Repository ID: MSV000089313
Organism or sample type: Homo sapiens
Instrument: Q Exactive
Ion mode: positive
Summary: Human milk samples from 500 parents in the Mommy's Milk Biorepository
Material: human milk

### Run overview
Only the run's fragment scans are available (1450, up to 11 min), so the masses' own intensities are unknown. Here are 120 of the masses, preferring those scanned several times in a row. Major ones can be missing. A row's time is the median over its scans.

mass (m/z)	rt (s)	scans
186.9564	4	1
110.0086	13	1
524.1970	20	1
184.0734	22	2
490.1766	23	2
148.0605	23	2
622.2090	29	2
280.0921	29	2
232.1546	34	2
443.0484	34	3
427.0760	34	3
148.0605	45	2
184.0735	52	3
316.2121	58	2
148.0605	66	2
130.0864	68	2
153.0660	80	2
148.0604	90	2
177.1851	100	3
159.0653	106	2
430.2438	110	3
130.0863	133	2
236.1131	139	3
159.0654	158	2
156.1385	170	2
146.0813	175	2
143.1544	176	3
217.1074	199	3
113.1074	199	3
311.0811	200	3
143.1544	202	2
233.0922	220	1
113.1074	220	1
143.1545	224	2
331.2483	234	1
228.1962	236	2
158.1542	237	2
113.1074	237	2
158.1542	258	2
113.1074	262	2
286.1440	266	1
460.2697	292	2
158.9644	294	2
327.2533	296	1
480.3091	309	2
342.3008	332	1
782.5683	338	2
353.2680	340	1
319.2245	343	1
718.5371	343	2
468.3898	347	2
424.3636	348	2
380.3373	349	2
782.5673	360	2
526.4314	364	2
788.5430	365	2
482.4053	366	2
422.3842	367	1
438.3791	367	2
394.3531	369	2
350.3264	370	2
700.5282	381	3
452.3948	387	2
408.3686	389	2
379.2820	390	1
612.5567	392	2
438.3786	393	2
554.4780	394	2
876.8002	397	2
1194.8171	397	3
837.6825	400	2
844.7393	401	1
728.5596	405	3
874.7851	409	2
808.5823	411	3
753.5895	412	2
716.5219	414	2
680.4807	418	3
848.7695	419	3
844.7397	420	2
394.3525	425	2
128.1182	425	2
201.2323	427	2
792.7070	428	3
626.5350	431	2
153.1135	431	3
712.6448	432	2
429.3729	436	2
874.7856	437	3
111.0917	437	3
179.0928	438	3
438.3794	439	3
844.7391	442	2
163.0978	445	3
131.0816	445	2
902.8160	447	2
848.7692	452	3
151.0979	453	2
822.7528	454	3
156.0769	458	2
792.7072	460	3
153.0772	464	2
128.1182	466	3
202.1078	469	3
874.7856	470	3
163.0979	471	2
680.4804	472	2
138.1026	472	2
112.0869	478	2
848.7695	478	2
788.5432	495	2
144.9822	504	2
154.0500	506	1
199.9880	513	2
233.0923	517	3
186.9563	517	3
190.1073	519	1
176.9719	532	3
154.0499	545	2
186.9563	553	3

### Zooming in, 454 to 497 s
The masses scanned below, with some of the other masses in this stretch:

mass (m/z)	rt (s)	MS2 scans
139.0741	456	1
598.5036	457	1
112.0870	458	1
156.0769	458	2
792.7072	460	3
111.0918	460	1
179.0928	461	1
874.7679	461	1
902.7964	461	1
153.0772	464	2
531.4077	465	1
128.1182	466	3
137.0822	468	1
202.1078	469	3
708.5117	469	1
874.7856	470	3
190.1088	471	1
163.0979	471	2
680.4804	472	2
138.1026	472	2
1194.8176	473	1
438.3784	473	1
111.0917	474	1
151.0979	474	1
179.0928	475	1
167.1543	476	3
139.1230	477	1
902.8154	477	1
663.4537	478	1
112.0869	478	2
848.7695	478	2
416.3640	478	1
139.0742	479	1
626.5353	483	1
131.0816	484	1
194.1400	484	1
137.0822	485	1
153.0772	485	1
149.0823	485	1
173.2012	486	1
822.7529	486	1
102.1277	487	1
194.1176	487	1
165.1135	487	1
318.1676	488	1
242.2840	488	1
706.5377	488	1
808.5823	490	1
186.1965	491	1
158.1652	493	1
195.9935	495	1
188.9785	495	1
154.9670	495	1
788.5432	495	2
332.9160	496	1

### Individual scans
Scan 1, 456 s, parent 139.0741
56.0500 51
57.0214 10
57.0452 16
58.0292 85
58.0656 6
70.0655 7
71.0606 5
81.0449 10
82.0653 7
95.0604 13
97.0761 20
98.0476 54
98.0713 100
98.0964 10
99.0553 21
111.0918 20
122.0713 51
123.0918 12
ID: Fragments with one fitting formula: 122.0713 C6H8N3+, 99.0553 C4H7N2O+, 98.0713 C4H8N3+, 97.0761 C5H9N2+, 95.0604 C5H7N2+.

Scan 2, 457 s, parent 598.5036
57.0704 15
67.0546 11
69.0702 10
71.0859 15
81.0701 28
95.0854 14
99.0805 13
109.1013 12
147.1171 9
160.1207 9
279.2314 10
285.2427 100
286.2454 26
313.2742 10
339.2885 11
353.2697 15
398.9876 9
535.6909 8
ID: Best ion formula, uncertain: C35H68NO6+.

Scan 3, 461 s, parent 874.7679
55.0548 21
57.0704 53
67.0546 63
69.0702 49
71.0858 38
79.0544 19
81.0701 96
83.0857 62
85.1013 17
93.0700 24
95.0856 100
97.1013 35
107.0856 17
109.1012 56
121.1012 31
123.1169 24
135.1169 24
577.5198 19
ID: Fragments with one fitting formula: 109.1012 C8H13+, 95.0856 C7H11+, 83.0857 C6H11+, 81.0701 C6H9+, 67.0546 C5H7+.

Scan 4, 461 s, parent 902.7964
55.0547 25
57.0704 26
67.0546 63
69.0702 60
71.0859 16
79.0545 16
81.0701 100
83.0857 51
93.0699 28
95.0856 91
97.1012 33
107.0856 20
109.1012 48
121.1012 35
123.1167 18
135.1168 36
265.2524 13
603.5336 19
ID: Fragments with one fitting formula: 95.0856 C7H11+, 83.0857 C6H11+, 81.0701 C6H9+, 69.0702 C5H9+, 67.0546 C5H7+.

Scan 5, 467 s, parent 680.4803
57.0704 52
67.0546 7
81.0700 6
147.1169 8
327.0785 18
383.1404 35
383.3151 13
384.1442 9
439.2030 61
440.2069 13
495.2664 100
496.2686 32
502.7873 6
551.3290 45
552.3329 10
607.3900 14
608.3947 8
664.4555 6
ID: Ion C42H67NO4P+, likely [M+NH4]+ of C42H63O4P; structure open. (p = 0.94)

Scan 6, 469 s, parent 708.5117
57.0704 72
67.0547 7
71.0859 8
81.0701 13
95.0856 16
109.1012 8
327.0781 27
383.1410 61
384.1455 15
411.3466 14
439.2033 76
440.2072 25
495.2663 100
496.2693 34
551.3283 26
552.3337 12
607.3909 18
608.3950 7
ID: Fragments with one fitting formula: 109.1012 C8H13+, 95.0856 C7H11+, 81.0701 C6H9+, 71.0859 C5H11+, 57.0704 C4H9+.

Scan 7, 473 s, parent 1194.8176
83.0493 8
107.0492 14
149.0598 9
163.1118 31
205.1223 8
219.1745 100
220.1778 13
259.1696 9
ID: Tentatively Antioxidant 1010, CC(C)(C)c1cc(CCC(=O)OCC(COC(=O)CCc2cc(C(C)(C)C)c(O)c(C(C)(C)C)c2)(COC(=O)CCc2cc(C(C)(C)C)c(O)c(C(C)(C)C)c2)COC(=O)CCc2cc(C(C)(C)C)c(O)c(C(C)(C)C)c2)cc(C(C)(C)C)c1O or a related isomer (C73H108O12, [M+NH4]+). (p = 0.68).
Possible structures for C73H108O12 [M+NH4]+ (probability):
Antioxidant 1010, CC(C)(C)c1cc(CCC(=O)OCC(COC(=O)CCc2cc(C(C)(C)C)c(O)c(C(C)(C)C)c2)(COC(=O)CCc2cc(C(C)(C)C)c(O)c(C(C)(C)C)c2)COC(=O)CCc2cc(C(C)(C)C)c(O)c(C(C)(C)C)c2)cc(C(C)(C)C)c1O: 0.46
other: 0.54

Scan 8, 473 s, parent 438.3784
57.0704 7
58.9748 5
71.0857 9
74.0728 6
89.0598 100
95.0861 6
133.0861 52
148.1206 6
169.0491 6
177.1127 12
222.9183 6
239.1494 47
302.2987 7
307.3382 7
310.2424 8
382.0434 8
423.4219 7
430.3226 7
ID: Ion C23H52NO6+, likely [M+NH4]+ of C23H48O6; structure open. (p = 0.90). Likely class: Organooxygen compounds.
Possible structures for C23H48O6 [M+NH4]+ (probability):
2-[2-[2-[2-(2-tridecoxyethoxy)ethoxy]ethoxy]ethoxy]ethanol, CCCCCCCCCCCCCOCCOCCOCCOCCOCCO: 0.19
CCCCCCCCCCCC(C)OCCOCCOCCOCCOCCO (in silico): 0.13
other: 0.68

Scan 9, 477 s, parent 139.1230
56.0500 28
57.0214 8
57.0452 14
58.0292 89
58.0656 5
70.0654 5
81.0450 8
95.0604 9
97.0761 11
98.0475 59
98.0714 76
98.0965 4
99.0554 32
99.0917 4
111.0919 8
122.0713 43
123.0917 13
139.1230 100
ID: Mass differences fit C3H6 to 97.0761. Best ion formula, uncertain: C8H15N2+. This scan alone may not settle the call. Some main peaks are unassigned, so the spectrum may be mixed.

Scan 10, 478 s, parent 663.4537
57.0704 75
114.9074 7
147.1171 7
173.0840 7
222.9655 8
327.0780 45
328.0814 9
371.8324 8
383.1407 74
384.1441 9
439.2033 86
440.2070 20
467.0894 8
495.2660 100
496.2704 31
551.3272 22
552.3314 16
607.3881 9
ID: Fragments with one fitting formula: 147.1171 C11H15+, 57.0704 C4H9+. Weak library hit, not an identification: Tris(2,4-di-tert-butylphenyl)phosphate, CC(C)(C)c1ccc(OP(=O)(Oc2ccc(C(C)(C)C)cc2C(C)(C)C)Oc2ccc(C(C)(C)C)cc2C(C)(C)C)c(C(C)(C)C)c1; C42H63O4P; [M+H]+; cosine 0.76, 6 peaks.

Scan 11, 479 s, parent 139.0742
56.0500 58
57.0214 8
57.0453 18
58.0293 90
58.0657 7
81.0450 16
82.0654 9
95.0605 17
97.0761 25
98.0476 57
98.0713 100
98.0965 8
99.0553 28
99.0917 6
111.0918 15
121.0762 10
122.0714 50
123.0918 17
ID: Fragments with one fitting formula: 122.0714 C6H8N3+, 99.0553 C4H7N2O+, 98.0713 C4H8N3+, 97.0761 C5H9N2+, 95.0605 C5H7N2+.

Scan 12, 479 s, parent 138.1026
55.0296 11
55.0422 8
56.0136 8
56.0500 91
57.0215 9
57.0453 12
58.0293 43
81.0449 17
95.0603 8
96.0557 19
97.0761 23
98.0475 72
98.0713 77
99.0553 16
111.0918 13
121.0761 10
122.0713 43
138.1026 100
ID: Mass differences fit NH3 to 121.0761, HCN to 111.0918, C3H6 to 96.0557. Ion C7H12N3+, likely [M+H]+ of C7H11N3; structure open. (p = 0.81)

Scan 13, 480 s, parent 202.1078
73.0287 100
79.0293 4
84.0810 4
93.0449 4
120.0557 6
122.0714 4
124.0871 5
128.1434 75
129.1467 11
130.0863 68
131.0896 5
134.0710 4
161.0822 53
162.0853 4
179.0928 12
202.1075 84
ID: The ion is C9H16NO4+. This scan alone may not settle the call. (p = 0.94)

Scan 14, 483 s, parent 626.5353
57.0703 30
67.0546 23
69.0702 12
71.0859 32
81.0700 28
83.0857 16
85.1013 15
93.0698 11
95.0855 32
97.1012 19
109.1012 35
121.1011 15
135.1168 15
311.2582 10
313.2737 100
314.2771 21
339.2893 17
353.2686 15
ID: Ion C37H72NO6+, likely [M+NH4]+ of C37H68O6; structure open. (p = 0.98) Likely class: Glycerolipids.

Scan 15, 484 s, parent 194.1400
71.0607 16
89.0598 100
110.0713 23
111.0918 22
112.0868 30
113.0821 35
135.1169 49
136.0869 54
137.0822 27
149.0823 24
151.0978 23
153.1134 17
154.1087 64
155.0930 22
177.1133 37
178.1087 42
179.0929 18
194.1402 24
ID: Mass differences fit NH3 to 177.1133, C2H7N to 149.0823. Best ion formula, uncertain: C9H16N5+. (p = 0.57)

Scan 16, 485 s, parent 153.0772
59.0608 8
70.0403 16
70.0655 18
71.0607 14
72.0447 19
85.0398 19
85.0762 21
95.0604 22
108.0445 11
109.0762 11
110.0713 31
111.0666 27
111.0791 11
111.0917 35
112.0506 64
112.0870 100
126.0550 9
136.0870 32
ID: Mass differences fit C2H2O to 111.0666, HNCO to 110.0713. Best ion formula, uncertain: C6H9N4O+. (p = 0.85)

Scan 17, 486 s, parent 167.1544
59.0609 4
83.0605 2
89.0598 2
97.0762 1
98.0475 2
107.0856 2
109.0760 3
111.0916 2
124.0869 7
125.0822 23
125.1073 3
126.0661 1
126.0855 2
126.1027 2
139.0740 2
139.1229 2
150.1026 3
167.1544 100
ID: Mass differences fit C3H6 to 125.1073. Best ion formula, uncertain: C10H19N2+. This ion alone may not settle the call.

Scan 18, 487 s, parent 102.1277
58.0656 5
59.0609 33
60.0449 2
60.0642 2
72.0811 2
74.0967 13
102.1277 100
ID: Mass differences fit C2H4 to 74.0967. The ion is C6H16N+.

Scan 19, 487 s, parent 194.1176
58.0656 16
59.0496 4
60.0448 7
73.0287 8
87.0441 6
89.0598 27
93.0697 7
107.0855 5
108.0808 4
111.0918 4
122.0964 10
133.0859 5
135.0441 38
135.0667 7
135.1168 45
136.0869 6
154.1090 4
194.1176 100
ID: Mass differences fit C3H9N to 135.0441. The ion is C11H16NO2+. This scan alone may not settle the call. (p = 0.97)

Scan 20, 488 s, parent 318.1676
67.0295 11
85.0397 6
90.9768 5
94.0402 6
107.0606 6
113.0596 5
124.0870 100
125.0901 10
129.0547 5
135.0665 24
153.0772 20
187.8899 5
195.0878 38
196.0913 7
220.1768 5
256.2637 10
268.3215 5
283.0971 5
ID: Fragments with one fitting formula: 153.0772 C6H9N4O+, 135.0665 C6H7N4+, 124.0870 C6H10N3+, 85.0397 C3H5N2O+, 67.0295 C3H3N2+. Formula candidates: C14H20N7O2+ 0.22.

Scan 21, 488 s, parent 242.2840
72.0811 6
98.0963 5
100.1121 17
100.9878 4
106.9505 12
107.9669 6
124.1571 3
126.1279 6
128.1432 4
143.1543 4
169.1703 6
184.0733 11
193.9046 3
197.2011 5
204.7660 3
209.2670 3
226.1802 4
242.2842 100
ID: Fragments with one fitting formula: 128.1432 C8H18N+, 100.1121 C6H14N+, 72.0811 C4H10N+.

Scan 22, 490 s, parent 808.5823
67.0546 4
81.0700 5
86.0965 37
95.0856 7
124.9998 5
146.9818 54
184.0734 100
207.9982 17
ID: Best ion formula, uncertain: C44H84NNaO8P+. (p = 0.52)

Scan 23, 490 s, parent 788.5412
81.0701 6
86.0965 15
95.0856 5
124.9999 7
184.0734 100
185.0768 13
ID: Likely the lipid PS 36:2 (C42H78NO10P, [M+H]+). (p = 0.86)

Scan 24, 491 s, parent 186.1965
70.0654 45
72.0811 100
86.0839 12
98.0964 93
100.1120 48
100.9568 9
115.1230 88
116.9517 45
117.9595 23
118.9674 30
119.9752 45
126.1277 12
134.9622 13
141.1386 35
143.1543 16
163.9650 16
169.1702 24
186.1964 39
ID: Mass differences fit NH3 to 169.1702, C2H7N to 141.1386. Ion C10H24N3+, likely [M+H]+ of C10H23N3; structure open. (p = 0.80)

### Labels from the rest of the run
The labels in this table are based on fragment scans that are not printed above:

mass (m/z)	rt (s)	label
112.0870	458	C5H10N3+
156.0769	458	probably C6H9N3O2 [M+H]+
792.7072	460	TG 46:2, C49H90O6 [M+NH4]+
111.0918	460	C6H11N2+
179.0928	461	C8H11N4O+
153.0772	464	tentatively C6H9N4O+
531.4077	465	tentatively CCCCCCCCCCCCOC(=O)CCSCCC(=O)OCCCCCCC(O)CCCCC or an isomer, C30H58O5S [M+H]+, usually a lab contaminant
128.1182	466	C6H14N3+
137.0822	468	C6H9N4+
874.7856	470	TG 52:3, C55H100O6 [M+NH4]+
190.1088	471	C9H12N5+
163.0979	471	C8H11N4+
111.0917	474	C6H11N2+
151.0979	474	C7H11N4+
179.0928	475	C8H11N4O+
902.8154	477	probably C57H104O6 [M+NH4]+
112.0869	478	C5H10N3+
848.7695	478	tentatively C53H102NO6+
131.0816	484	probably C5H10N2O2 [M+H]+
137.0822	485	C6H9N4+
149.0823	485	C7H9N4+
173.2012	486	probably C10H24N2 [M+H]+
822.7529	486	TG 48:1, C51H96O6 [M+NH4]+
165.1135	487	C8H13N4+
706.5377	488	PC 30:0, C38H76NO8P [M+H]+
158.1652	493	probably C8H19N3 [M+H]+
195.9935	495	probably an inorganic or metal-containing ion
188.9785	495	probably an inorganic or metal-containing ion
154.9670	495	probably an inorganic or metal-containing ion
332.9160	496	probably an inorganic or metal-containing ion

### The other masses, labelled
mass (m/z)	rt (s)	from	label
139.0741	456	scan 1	not assigned
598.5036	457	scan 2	tentatively C35H68NO6+
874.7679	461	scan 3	not assigned
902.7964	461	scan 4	not assigned
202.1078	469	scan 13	probably C9H16NO4+
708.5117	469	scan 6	not assigned
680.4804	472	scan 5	probably C42H63O4P [M+NH4]+
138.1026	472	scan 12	probably C7H11N3 [M+H]+
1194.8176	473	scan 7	tentatively Antioxidant 1010 or an isomer, C73H108O12 [M+NH4]+, usually a lab contaminant
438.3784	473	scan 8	probably C23H48O6 [M+NH4]+
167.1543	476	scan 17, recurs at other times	tentatively C10H19N2+ (perhaps background, or a peak's tail)
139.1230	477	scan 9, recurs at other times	tentatively C8H15N2+ (the spectrum may be mixed) (perhaps background, or a peak's tail)
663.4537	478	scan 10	not assigned
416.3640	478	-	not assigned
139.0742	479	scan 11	not assigned
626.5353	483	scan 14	probably C37H68O6 [M+NH4]+
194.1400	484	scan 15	tentatively C9H16N5+
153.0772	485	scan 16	tentatively C6H9N4O+
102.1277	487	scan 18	probably C6H16N+
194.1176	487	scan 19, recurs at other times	probably C11H16NO2+ (perhaps background, or a peak's tail)
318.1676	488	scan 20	not assigned
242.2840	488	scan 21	not assigned
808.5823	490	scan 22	tentatively C44H84NNaO8P+
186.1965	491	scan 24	probably C10H23N3 [M+H]+
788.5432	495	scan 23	likely PS 36:2, C42H78NO10P [M+H]+